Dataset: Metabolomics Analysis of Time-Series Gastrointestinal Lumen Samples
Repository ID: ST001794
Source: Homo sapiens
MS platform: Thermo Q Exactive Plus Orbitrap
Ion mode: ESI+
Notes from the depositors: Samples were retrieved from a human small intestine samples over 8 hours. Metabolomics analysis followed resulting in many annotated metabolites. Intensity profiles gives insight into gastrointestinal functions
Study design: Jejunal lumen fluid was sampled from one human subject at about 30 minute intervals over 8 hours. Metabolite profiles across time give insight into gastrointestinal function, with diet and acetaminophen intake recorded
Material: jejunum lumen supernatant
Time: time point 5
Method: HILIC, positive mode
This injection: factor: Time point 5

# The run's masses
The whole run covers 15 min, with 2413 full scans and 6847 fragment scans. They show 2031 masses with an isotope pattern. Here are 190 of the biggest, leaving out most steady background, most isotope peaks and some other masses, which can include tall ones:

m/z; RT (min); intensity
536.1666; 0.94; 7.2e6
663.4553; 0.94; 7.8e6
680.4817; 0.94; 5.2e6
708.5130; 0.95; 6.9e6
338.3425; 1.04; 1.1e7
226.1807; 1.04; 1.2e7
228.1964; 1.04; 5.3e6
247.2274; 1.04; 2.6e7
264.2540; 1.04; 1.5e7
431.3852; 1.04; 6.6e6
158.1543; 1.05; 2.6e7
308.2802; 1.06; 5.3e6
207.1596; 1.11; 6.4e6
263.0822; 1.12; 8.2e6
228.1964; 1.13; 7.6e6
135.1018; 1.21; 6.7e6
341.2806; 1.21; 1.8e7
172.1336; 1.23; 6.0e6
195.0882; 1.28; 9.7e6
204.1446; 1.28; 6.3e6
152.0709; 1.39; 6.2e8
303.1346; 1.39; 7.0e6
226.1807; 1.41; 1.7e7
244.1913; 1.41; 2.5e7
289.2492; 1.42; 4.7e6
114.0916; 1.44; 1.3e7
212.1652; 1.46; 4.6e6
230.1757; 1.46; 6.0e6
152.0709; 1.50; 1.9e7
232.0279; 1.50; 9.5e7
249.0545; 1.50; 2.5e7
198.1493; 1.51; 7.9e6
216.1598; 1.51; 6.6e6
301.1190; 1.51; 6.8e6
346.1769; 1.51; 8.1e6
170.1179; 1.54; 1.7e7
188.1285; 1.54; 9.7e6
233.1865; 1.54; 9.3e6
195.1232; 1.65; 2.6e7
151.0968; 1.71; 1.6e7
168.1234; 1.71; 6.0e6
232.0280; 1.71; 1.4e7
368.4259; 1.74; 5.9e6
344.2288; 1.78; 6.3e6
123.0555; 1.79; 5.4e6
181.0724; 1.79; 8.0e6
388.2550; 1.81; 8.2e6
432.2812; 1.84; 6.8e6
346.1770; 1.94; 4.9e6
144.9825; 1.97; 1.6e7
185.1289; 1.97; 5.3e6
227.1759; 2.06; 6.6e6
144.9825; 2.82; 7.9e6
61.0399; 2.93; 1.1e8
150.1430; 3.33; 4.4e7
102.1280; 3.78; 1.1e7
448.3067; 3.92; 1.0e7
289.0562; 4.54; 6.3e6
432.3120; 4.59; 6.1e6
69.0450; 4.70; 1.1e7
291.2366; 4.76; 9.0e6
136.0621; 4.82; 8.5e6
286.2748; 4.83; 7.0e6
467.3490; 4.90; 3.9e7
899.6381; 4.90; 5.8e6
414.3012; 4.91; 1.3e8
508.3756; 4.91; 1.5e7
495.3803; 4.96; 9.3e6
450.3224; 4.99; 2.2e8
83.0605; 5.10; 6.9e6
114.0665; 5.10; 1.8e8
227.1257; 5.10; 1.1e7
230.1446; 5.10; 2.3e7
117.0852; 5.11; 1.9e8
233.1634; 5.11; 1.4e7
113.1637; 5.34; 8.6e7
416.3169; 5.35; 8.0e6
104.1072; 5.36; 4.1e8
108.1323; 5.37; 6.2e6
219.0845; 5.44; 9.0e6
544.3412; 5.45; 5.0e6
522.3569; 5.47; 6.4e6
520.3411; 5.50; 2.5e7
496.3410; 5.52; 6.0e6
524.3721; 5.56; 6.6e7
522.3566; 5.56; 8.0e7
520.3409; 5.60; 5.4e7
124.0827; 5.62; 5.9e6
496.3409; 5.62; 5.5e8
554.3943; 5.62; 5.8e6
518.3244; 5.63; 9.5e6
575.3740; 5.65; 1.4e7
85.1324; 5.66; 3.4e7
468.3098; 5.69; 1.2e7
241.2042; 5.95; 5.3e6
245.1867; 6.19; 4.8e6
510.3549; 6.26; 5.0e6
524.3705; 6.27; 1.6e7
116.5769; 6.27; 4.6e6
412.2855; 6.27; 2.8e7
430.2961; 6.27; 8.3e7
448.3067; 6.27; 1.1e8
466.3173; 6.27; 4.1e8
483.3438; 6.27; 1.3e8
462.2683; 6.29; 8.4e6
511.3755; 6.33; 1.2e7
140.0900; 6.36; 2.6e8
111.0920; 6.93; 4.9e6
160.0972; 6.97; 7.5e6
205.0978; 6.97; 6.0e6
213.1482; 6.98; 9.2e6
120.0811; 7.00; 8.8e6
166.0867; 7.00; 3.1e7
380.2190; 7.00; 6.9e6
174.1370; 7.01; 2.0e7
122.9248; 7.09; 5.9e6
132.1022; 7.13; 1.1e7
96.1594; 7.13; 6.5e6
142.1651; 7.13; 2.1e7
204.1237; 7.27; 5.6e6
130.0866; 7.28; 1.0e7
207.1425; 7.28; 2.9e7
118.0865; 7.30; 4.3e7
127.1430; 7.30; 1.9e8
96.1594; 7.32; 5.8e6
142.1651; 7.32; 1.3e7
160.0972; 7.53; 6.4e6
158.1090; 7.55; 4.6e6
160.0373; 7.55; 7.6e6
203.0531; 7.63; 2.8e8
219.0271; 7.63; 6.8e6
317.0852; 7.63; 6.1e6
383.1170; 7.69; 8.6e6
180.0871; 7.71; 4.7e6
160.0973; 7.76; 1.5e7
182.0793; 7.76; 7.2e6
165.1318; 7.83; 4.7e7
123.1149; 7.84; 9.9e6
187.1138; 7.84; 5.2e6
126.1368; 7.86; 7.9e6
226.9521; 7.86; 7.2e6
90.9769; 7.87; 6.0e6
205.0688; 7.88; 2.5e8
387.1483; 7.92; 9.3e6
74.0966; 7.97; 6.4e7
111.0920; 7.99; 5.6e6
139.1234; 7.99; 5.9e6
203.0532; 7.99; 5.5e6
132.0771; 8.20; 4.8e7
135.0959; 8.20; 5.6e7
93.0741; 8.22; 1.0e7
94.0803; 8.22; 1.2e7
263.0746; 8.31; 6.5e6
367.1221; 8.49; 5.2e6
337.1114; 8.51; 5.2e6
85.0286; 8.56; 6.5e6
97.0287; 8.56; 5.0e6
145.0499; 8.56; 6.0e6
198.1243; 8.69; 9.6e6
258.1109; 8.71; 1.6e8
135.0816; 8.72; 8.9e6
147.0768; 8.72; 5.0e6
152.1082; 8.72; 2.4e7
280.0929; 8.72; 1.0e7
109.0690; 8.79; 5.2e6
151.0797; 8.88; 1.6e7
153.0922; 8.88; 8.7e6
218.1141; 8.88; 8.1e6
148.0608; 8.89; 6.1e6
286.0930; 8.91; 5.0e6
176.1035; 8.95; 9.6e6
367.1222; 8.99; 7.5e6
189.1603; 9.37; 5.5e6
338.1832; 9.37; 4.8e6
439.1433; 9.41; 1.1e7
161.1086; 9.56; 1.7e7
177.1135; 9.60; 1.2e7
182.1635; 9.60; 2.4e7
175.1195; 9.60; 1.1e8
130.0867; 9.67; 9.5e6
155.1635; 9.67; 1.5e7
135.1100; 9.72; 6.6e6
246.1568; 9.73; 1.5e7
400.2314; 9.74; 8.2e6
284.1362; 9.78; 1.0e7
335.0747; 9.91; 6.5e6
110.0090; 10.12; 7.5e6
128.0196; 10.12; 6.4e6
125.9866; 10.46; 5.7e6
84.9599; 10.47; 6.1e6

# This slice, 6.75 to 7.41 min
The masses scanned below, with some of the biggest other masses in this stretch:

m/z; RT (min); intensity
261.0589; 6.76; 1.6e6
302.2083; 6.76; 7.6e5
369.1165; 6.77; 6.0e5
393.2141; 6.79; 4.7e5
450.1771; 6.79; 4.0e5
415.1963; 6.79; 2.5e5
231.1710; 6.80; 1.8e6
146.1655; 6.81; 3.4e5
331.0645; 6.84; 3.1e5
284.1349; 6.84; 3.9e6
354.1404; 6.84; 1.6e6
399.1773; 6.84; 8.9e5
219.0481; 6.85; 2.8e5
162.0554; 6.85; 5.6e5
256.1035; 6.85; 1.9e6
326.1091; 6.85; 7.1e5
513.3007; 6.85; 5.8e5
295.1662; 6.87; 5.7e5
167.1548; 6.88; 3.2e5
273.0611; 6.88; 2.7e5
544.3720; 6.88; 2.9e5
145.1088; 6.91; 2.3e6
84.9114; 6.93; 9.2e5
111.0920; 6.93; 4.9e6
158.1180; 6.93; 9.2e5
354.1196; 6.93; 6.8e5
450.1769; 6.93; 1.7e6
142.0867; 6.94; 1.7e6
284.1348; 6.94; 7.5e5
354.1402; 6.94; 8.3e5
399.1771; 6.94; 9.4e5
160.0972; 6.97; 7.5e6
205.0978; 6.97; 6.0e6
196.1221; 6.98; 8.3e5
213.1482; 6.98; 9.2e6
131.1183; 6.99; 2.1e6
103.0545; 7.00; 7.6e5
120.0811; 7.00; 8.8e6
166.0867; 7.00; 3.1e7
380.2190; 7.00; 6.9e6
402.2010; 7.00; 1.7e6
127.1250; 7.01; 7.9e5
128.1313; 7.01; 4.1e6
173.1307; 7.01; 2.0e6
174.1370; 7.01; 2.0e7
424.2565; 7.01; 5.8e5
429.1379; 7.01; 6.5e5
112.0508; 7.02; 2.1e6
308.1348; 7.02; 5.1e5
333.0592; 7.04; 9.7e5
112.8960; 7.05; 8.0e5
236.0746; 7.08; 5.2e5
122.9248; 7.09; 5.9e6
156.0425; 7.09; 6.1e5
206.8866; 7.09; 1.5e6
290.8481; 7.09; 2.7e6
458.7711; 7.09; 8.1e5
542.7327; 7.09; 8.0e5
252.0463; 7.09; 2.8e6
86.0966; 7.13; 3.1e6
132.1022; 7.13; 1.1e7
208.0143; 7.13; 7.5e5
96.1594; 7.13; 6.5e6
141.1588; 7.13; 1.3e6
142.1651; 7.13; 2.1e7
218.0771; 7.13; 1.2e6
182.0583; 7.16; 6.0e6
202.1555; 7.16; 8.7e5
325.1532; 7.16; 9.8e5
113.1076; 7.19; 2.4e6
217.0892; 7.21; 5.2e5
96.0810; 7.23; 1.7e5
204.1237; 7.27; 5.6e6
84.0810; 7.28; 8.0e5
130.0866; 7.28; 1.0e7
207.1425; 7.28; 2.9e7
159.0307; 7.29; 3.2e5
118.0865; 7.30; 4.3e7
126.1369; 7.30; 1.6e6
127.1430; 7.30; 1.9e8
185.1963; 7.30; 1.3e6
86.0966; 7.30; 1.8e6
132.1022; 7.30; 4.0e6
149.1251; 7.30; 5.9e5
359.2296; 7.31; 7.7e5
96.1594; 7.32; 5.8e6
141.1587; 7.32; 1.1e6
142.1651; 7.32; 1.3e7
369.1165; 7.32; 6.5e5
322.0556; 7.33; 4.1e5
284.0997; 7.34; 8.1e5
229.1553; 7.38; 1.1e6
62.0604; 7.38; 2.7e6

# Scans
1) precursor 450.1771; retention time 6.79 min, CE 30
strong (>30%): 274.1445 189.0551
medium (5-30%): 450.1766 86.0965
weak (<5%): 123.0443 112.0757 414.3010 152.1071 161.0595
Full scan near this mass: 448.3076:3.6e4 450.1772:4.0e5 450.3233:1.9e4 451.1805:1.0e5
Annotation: Ion formula C22H28NO9+; adduct and structure open. Estimated probability 0.98. Class: Organooxygen compounds.
Annotated peaks: 86.0965 C5H12N+; 189.0551 C11H9O3+; 274.1445 C16H20NO3+; 450.1766 precursor

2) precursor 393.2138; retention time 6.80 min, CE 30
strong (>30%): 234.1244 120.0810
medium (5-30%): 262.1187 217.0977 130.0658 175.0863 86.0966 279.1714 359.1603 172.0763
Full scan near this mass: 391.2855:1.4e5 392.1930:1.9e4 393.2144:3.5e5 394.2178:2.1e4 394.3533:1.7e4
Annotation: Tentatively Asn-Phe-Leu, CC(C)CC(NC(=O)C(Cc1ccccc1)NC(=O)C(N)CC(N)=O)C(=O)O or a related isomer (C19H28N4O5, [M+H]+). Estimated probability 0.53. Class: Polypeptides.
Annotated peaks: 86.0966 C5H12N+; 120.0810 C8H10N+; 130.0658 C9H8N+; 172.0763 C11H10NO+; 175.0863 C10H11N2O+; 217.0977 C12H13N2O2+; 234.1244 C12H16N3O2+; 262.1187 C13H16N3O3+; 279.1714 C15H23N2O3+
Candidates for C19H28N4O5 [M+H]+, with the chance of each: Asn-Phe-Leu, CC(C)CC(NC(=O)C(Cc1ccccc1)NC(=O)C(N)CC(N)=O)C(=O)O 0.32; Asn-Phe-Ile, CCC(C)C(NC(=O)C(Cc1ccccc1)NC(=O)C(N)CC(N)=O)C(=O)O 0.09; other 0.59

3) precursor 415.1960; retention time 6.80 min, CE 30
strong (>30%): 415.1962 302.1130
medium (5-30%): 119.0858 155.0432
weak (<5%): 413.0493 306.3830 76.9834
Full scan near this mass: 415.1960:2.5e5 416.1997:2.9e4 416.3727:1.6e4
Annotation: Elutes with scan 2, and the two masses fit one molecule, C19H28N4O5, as [M+H]+ there and [M+Na]+ here. Tentatively Asn-Phe-Leu, CC(C)CC(NC(=O)C(Cc1ccccc1)NC(=O)C(N)CC(N)=O)C(=O)O or a related isomer (C19H28N4O5, [M+Na]+). Estimated probability 0.52. Class: Polypeptides. Another ion of the same compound would help confirm this.
Annotated peaks: 119.0858 C9H11+; 155.0432 C4H8N2NaO3+; 302.1130 C15H19NaO5+•; 415.1962 precursor

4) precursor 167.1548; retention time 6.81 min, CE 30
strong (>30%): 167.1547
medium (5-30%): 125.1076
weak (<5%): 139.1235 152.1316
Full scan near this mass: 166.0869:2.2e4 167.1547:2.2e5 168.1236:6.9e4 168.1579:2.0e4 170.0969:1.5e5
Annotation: Ion formula C10H19N2+; adduct and structure open. Estimated probability 1.00.
Annotated peaks: 125.1076 C7H13N2+; 139.1235 C8H15N2+; 167.1547 precursor

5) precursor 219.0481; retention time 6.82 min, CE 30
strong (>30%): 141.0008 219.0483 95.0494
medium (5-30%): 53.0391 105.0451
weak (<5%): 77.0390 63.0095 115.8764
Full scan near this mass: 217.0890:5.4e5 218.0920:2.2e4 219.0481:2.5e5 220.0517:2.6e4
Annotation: C12H11O2S+; most likely C12H10O2S as [M+H]+. No structure assigned. Estimated probability 1.00. Class: Benzene and substituted derivatives.
Annotated peaks: 53.0391 C4H5+; 77.0390 C6H5+; 95.0494 C6H7O+; 141.0008 C6H5O2S+; 219.0483 precursor
Candidates for C12H10O2S [M+H]+, with the chance of each: Diphenylsulfone, O=S(=O)(c1ccccc1)c1ccccc1 0.45; other 0.55

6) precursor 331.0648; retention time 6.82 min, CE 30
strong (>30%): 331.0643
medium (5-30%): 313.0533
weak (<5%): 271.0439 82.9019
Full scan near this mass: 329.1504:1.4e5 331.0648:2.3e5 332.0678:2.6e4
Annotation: Best ion formula, uncertain: C11H16NaO10+. Estimated probability 0.81.
Annotated peaks: 271.0439 C9H12NaO8+; 313.0533 C11H14NaO9+; 331.0643 precursor

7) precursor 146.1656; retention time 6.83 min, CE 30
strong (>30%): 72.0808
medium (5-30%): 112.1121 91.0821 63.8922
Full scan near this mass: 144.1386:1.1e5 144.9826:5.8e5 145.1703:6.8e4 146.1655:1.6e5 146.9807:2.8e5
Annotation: C7H20N3+; most likely C7H19N3 as [M+H]+. No structure assigned. Estimated probability 0.94. Class: Organonitrogen compounds.
Annotated peaks: 72.0808 C4H10N+

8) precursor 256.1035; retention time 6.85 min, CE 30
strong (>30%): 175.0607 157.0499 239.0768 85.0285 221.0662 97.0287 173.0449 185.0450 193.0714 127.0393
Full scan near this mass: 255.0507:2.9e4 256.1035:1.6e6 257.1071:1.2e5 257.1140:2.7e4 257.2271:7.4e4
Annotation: C8H18NO8+; most likely C8H14O8 as [M+NH4]+. No structure assigned. Estimated probability 1.00.
Annotated peaks: 85.0285 C4H5O2+; 97.0287 C5H5O2+; 127.0393 C6H7O3+; 157.0499 C7H9O4+; 173.0449 C7H9O5+; 175.0607 C7H11O5+; 185.0450 C8H9O5+; 193.0714 C7H13O6+; 221.0662 C8H13O7+; 239.0768 C8H15O8+
Candidates for C8H14O8 [M+NH4]+, with the chance of each: O=C(O)C(O)C1OC(CO)C(O)C(O)C1O 0.10; 3-Deoxy-manno-oct-2-ulosonic acid, O=C(O)C1(O)CC(O)C(O)C(C(O)CO)O1 0.04; O=C(O)C1(O)CC(O)C(C(O)C(O)CO)O1 0.03; other 0.83

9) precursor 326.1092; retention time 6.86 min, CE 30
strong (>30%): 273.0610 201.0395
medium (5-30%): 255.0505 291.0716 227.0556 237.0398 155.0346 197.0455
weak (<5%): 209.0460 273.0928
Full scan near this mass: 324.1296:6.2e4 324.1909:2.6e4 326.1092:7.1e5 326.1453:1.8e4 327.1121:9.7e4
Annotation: C11H20NO10+; most likely C11H16O10 as [M+NH4]+. No structure assigned. Estimated probability 0.96.
Annotated peaks: 155.0346 C7H7O4+; 197.0455 C9H9O5+; 201.0395 C8H9O6+; 227.0556 C10H11O6+; 237.0398 C11H9O6+; 255.0505 C11H11O7+; 273.0610 C11H13O8+; 291.0716 C11H15O9+

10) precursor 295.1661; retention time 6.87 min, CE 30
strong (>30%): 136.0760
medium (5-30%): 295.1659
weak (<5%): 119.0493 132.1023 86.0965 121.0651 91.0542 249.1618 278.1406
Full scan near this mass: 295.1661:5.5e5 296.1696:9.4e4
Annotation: H-Tyr-Leu-OH, CC(C)CC(NC(=O)C(N)Cc1ccc(O)cc1)C(=O)O or a close isomer (C15H22N2O4, [M+H]+). Estimated probability 0.94. Class: Carboxylic acids and derivatives.
Annotated peaks: 136.0760 C8H10NO+; 295.1659 precursor
Candidates for C15H22N2O4 [M+H]+, with the chance of each: H-Tyr-Leu-OH, CC(C)CC(NC(=O)C(N)Cc1ccc(O)cc1)C(=O)O 0.40; H-Tyr-Ile-OH, CCC(C)C(NC(=O)C(N)Cc1ccc(O)cc1)C(=O)O 0.09; other 0.51

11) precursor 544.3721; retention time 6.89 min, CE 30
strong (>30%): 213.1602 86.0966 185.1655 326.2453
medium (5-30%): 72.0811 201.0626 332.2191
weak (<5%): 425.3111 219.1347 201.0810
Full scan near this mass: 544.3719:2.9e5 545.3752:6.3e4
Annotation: C26H50N5O7+; most likely C26H49N5O7 as [M+H]+. No structure assigned. Estimated probability 0.98.
Annotated peaks: 72.0811 C4H10N+; 86.0966 C5H12N+; 185.1655 C10H21N2O+; 201.0626 C6H9N4O4+; 213.1602 C11H21N2O2+; 219.1347 C9H19N2O4+; 326.2453 C17H32N3O3+; 332.2191 C15H30N3O5+

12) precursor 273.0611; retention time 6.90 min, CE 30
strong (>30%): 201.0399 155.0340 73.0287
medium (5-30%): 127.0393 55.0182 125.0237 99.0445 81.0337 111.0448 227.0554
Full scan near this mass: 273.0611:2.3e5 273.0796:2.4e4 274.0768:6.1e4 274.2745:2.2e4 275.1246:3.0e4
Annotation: Comes out with scan 9, and together they fit one molecule, C11H16O10, as [M+NH4]+ there and [M+H-2H2O]+ here. That would make the ion C11H13O8+.
Annotated peaks: 55.0182 C3H3O+; 73.0287 C3H5O2+; 81.0337 C5H5O+; 99.0445 C5H7O2+; 111.0448 C6H7O2+; 125.0237 C6H5O3+; 127.0393 C6H7O3+; 155.0340 C7H7O4+; 201.0399 C8H9O6+; 227.0554 C10H11O6+

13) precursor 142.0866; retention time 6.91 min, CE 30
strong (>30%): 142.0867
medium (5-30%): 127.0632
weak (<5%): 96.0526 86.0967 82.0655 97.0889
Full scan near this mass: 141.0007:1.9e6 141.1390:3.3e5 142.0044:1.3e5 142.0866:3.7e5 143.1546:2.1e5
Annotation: Ion formula C7H12NO2+; adduct and structure open. Estimated probability 1.00.
Annotated peaks: 82.0655 C5H8N+; 86.0967 C5H12N+; 142.0867 precursor
Candidates for C7H8O2 [M+NH4]+, with the chance of each: Guaiacol, COc1ccccc1O 0.14; other 0.86

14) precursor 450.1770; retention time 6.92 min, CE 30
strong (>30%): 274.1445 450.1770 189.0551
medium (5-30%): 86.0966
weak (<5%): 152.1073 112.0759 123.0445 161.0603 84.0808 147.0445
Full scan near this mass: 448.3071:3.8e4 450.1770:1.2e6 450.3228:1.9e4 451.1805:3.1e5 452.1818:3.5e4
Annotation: Ion formula C22H28NO9+; adduct and structure open. Estimated probability 0.99. Class: Organooxygen compounds.
Annotated peaks: 86.0966 C5H12N+; 189.0551 C11H9O3+; 274.1445 C16H20NO3+; 450.1770 precursor

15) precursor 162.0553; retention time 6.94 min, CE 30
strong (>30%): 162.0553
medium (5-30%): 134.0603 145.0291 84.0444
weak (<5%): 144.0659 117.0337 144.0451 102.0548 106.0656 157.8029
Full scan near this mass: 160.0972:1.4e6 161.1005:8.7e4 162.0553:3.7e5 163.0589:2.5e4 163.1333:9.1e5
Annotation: Ion formula C9H8NO2+; adduct and structure open. Estimated probability 0.99.
Annotated peaks: 106.0656 C7H8N+; 117.0337 C8H5O+; 134.0603 C8H8NO+; 144.0451 C9H6NO+; 145.0291 C9H5O2+; 162.0553 precursor

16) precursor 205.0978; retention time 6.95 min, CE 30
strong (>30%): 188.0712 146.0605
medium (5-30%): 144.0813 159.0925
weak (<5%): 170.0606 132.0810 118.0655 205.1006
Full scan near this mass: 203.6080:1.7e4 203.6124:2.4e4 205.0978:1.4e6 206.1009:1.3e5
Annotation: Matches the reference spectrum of Tryptophan. Formula C11H12N2O2, ion [M+H]+, structure c1(CC(N)C(=O)O)c[nH]c2ccccc12. Alternative with the same formula: O=C(O)CNCc1c[nH]c2ccccc12. (Organoheterocyclic compounds / Indoles and derivatives).
Annotated peaks: 118.0655 C8H8N+; 132.0810 C9H10N+; 144.0813 C10H10N+; 146.0605 C9H8NO+; 159.0925 C10H11N2+; 170.0606 C11H8NO+; 188.0712 C11H10NO2+

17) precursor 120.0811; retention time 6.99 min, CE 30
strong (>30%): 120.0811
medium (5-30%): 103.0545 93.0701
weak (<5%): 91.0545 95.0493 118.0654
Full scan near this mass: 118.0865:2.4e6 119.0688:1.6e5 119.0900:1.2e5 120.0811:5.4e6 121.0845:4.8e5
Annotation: Ion formula C8H10N+; adduct and structure open. Estimated probability 1.00.
Annotated peaks: 91.0545 C7H7+; 93.0701 C7H9+; 103.0545 C8H7+; 120.0811 precursor

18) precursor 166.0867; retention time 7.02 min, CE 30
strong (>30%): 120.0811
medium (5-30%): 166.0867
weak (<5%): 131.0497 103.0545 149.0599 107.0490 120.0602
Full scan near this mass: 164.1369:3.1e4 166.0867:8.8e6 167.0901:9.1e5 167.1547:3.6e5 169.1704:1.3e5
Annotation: Neutral formula C9H11NO2 ([M+H]+); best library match Phenylalanine, SMILES NC(Cc1ccccc1)C(=O)O. Class: Organic acids and derivatives > Carboxylic acids and derivatives.
Annotated peaks: 103.0545 C8H7+; 107.0490 C7H7O+; 120.0811 C8H10N+; 131.0497 C9H7O+; 149.0599 C9H9O2+; 166.0867 precursor

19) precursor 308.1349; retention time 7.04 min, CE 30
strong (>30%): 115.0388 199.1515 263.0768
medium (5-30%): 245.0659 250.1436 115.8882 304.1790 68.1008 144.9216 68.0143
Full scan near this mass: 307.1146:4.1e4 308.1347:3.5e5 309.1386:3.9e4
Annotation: Best ion formula, uncertain: C12H22NO8+. Estimated probability 0.62.
Annotated peaks: 115.0388 C5H7O3+; 245.0659 C10H13O7+; 263.0768 C10H15O8+

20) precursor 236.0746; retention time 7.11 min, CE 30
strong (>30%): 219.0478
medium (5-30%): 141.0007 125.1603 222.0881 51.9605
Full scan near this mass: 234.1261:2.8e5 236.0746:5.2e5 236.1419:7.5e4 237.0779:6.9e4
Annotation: Best ion formula, uncertain: C12H14NO2S+. Estimated probability 0.77.
Annotated peaks: 141.0007 C6H5O2S+; 219.0478 C12H11O2S+

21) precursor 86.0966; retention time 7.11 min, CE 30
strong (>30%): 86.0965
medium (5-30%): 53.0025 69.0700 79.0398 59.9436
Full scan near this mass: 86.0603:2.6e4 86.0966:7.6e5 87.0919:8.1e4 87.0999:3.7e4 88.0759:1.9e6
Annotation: Ion formula C5H12N+; adduct and structure open.

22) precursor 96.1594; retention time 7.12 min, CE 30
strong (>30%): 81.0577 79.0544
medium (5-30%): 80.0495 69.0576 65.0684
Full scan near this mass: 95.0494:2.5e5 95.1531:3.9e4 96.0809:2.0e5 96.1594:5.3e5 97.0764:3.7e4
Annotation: Not annotated.

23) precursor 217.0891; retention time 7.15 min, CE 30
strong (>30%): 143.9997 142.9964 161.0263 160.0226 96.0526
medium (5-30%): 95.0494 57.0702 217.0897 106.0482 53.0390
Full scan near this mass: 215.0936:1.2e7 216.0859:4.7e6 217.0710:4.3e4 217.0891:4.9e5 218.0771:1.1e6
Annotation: Probably not a sample metabolite as such: magnesium adduct ion, MgC4H16N3O4Na+. Estimated probability 0.55.

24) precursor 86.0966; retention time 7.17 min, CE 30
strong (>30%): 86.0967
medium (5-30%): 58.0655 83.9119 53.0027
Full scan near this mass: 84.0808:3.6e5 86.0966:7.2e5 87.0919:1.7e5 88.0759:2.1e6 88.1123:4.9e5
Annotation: C5H12N+; most likely C5H11N as [M+H]+. No structure assigned.

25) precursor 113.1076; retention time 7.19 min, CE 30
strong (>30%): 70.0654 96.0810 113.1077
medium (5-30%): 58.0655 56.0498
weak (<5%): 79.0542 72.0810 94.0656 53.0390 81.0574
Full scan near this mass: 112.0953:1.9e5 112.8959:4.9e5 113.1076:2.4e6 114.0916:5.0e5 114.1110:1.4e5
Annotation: Ion formula C6H13N2+; adduct and structure open. Estimated probability 1.00.
Annotated peaks: 56.0498 C3H6N+; 58.0655 C3H8N+; 70.0654 C4H8N+; 96.0810 C6H10N+; 113.1077 precursor

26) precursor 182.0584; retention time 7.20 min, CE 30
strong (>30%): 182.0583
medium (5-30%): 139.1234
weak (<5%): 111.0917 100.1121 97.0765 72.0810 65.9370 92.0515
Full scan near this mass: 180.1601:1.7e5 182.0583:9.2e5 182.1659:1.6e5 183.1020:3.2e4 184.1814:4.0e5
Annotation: Ion formula C7H13KNO2+; adduct and structure open. Another ion of the same compound would help confirm this.

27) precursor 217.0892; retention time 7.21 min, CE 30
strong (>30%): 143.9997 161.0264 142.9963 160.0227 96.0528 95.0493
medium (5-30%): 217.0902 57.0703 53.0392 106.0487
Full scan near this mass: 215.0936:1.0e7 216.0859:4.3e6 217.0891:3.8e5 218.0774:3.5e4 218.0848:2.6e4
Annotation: Probably not a sample metabolite as such: magnesium adduct ion, MgC4H16N3O4Na+. Estimated probability 0.55.

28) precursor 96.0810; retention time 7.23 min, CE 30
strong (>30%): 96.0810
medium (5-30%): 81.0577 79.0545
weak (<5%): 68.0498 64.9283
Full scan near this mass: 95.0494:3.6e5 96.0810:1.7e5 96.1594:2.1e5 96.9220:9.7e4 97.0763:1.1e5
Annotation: C6H10N+; most likely C6H9N as [M+H]+. No structure assigned. Estimated probability 0.93.
Annotated peaks: 68.0498 C4H6N+; 79.0545 C6H7+; 96.0810 precursor
Candidates for C6H9N [M+H]+, with the chance of each: 2,5-Dimethyl-1H-pyrrole, Cc1ccc(C)[nH]1 0.47; 2,4-dimethyl-1H-pyrrole, Cc1c[nH]c(C)c1 0.06; 2,3-dimethyl-1H-pyrrole, Cc1cc[nH]c1C 0.05; 3,4-dimethyl-1H-pyrrole, Cc1c[nH]cc1C 0.03; other 0.39

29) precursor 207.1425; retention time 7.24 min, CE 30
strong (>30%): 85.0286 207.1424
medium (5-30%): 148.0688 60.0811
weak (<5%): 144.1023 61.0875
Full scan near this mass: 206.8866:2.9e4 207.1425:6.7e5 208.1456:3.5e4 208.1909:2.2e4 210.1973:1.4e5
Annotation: Neutral losses: C3H9N to 148.0688.

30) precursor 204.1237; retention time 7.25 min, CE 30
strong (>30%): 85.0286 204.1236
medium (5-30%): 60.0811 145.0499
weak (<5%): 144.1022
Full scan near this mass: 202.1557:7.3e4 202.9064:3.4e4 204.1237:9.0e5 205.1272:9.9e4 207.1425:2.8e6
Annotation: Ion formula C9H18NO4+; adduct and structure open. Estimated probability 1.00. Class: Carboxylic acids and derivatives.
Annotated peaks: 60.0811 C3H10N+; 85.0286 C4H5O2+; 145.0499 C6H9O4+; 204.1236 precursor

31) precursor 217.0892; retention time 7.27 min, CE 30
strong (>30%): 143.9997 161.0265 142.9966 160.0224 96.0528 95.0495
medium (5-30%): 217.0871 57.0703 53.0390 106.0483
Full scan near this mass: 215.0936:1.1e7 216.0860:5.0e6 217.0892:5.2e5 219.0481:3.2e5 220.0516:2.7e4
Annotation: Probably not a sample metabolite as such: magnesium adduct ion, MgC4H16N3O4Na+. Estimated probability 0.55.

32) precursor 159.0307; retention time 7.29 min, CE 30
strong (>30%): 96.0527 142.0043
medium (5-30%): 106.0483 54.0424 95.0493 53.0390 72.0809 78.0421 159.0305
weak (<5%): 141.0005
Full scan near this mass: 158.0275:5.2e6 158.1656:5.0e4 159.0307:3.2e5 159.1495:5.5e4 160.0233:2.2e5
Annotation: Neutral losses: NH3 to 142.0043. Small ions: 95.0493 C6H7O+, 53.0390 C4H5+.

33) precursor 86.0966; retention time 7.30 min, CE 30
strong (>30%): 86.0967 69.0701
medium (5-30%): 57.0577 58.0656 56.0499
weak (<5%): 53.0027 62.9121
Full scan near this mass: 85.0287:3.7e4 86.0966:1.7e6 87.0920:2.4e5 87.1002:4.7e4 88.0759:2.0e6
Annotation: Ion formula C5H12N+; adduct and structure open. Estimated probability 1.00.
Annotated peaks: 56.0499 C3H6N+; 58.0656 C3H8N+; 69.0701 C5H9+; 86.0967 precursor

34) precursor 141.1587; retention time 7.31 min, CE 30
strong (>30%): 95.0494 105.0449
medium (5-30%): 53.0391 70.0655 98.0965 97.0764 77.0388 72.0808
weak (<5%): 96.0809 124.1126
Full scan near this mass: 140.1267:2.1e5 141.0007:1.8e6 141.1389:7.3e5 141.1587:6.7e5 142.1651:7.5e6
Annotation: Unknown. The spectrum may be mixed.

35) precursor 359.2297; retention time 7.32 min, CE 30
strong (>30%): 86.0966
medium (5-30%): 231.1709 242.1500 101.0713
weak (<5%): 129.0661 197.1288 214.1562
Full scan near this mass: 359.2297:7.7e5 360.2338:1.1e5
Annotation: C16H31N4O5+; most likely C16H30N4O5 as [M+H]+. No structure assigned. Estimated probability 0.96.
Annotated peaks: 86.0966 C5H12N+; 101.0713 C4H9N2O+; 129.0661 C5H9N2O2+; 231.1709 C11H23N2O3+; 242.1500 C11H20N3O3+

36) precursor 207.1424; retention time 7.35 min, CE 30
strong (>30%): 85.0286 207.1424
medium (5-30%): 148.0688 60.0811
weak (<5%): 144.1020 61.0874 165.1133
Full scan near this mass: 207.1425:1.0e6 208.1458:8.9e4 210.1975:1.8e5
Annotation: Neutral losses: C3H9N to 148.0688.

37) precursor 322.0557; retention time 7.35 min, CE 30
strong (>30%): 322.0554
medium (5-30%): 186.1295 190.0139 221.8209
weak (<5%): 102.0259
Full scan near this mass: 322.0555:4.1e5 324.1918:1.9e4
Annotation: Best ion formula, uncertain: C10H13KN5O5+. Another ion of the same compound would help confirm this.

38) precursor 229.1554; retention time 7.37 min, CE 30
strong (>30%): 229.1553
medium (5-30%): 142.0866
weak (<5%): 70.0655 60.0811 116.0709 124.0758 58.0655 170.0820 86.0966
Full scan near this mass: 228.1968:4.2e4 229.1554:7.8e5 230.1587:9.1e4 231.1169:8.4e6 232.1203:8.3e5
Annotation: [M]+ of C11H21N2O3; best candidate, uncertain: Tmap, CC(C(=O)N1CCCC1C(=O)[O-])[N+](C)(C)C. Estimated probability 0.70. Class: Carboxylic acids and derivatives.
Annotated peaks: 58.0655 C3H8N+; 60.0811 C3H10N+; 70.0655 C4H8N+; 86.0966 C5H12N+; 116.0709 C5H10NO2+; 124.0758 C7H10NO+; 142.0866 C7H12NO2+; 170.0820 C8H12NO3+; 229.1553 precursor
Candidates for C11H20N2O3 [M]+, with the chance of each: Tmap, CC(C(=O)N1CCCC1C(=O)[O-])[N+](C)(C)C 0.70; other 0.30

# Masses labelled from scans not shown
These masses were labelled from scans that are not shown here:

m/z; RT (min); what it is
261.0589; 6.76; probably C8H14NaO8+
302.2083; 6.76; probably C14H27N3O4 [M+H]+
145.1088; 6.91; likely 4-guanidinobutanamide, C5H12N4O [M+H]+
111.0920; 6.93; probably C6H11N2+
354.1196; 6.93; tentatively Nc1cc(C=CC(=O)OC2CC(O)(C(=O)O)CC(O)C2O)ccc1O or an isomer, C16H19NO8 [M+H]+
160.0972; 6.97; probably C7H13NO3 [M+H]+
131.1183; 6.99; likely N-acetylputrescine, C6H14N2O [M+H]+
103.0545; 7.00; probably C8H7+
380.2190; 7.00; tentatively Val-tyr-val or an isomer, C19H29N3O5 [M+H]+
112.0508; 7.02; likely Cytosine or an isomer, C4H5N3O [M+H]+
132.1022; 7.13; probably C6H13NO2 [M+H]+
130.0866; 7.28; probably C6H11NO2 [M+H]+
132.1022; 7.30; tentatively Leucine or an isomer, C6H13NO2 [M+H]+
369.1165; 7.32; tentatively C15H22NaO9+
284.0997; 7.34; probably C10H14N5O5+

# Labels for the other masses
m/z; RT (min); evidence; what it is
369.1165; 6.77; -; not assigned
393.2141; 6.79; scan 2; tentatively Asn-Phe-Leu or an isomer, C19H28N4O5 [M+H]+
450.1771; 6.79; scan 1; C22H28NO9+
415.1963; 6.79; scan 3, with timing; probably [M+Na]+ of the molecule that gives 393.2141 (tentatively Asn-Phe-Leu or an isomer)
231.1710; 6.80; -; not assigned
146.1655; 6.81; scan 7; probably C7H19N3 [M+H]+
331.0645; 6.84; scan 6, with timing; probably [M+Na]+ of the molecule that gives 326.1091 (C11H16O10)
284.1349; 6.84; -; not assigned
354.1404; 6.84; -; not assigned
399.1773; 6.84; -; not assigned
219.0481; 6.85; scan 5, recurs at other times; probably C12H10O2S [M+H]+ (perhaps background, or a peak's tail)
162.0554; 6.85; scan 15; C9H8NO2+
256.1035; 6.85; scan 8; probably C8H14O8 [M+NH4]+
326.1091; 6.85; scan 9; probably C11H16O10 [M+NH4]+
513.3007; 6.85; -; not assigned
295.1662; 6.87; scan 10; H-Tyr-Leu-OH or an isomer, C15H22N2O4 [M+H]+
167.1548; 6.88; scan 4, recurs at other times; C10H19N2+ (perhaps background, or a peak's tail)
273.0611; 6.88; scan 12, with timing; probably [M+H-2H2O]+ of the molecule that gives 326.1091 (C11H16O10)
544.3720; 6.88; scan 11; probably C26H49N5O7 [M+H]+
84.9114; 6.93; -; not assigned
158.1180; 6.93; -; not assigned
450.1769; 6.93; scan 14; C22H28NO9+
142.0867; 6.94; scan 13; C7H12NO2+
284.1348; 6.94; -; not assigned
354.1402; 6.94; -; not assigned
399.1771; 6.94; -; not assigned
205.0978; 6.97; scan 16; putatively Tryptophan or an isomer, C11H12N2O2 [M+H]+
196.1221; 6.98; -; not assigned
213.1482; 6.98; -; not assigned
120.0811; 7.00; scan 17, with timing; C8H10N+, probably an in-source fragment of the molecule that gives 166.0867 (putatively Phenylalanine)
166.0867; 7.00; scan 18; putatively Phenylalanine, C9H11NO2 [M+H]+
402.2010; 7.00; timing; probably [M+Na]+ of the molecule that gives 380.2190 (tentatively Val-tyr-val or an isomer)
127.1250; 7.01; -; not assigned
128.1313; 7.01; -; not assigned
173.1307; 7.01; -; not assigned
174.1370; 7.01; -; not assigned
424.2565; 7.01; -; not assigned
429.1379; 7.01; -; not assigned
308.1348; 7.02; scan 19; tentatively C12H22NO8+
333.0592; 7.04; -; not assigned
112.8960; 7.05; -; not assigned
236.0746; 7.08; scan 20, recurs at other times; tentatively C12H14NO2S+ (perhaps background, or a peak's tail)
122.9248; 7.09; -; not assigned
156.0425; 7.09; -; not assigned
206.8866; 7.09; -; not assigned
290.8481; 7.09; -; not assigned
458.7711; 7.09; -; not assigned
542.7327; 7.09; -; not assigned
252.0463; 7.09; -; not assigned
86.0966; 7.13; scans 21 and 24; probably C5H11N [M+H]+
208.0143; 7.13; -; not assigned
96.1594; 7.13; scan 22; not assigned
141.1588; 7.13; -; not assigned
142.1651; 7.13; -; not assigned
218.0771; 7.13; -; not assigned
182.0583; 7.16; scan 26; probably C7H13KNO2+
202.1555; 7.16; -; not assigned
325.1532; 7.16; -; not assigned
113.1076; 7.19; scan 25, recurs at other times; C6H13N2+ (perhaps background, or a peak's tail)
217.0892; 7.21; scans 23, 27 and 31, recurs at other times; probably a magnesium adduct ion (perhaps background, or a peak's tail)
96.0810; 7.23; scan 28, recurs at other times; probably C6H9N [M+H]+ (perhaps background, or a peak's tail)
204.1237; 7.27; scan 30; C9H18NO4+
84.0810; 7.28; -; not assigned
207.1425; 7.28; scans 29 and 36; not assigned
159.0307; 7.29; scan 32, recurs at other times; not assigned (perhaps background, or a peak's tail)
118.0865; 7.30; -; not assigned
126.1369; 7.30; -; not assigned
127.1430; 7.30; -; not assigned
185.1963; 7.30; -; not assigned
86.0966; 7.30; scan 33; C5H12N+
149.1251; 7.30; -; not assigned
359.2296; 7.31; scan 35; probably C16H30N4O5 [M+H]+
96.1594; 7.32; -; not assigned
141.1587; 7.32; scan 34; not assigned
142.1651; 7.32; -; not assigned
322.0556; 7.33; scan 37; tentatively C10H13KN5O5+
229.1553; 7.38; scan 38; tentatively Tmap, C11H21N2O3 [M]+
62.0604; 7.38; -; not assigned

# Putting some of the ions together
- At 6.79 min, 2 masses probably come from one molecule, tentatively Asn-Phe-Leu or an isomer (C19H28N4O5): 393.2141 [M+H]+ and 415.1963 [M+Na]+.
- At 6.85 min, 3 masses probably come from one molecule, C11H16O10: 326.1091 [M+NH4]+, 331.0645 [M+Na]+ and 273.0611 [M+H-2H2O]+.
- At 7.00 min, 2 masses probably come from one molecule, putatively Phenylalanine (C9H11NO2): 166.0867 [M+H]+ and 120.0811 fragment.
- At 7.00 min, 2 masses probably come from one molecule, tentatively Val-tyr-val or an isomer (C19H29N3O5): 380.2190 [M+H]+ and 402.2010 [M+Na]+.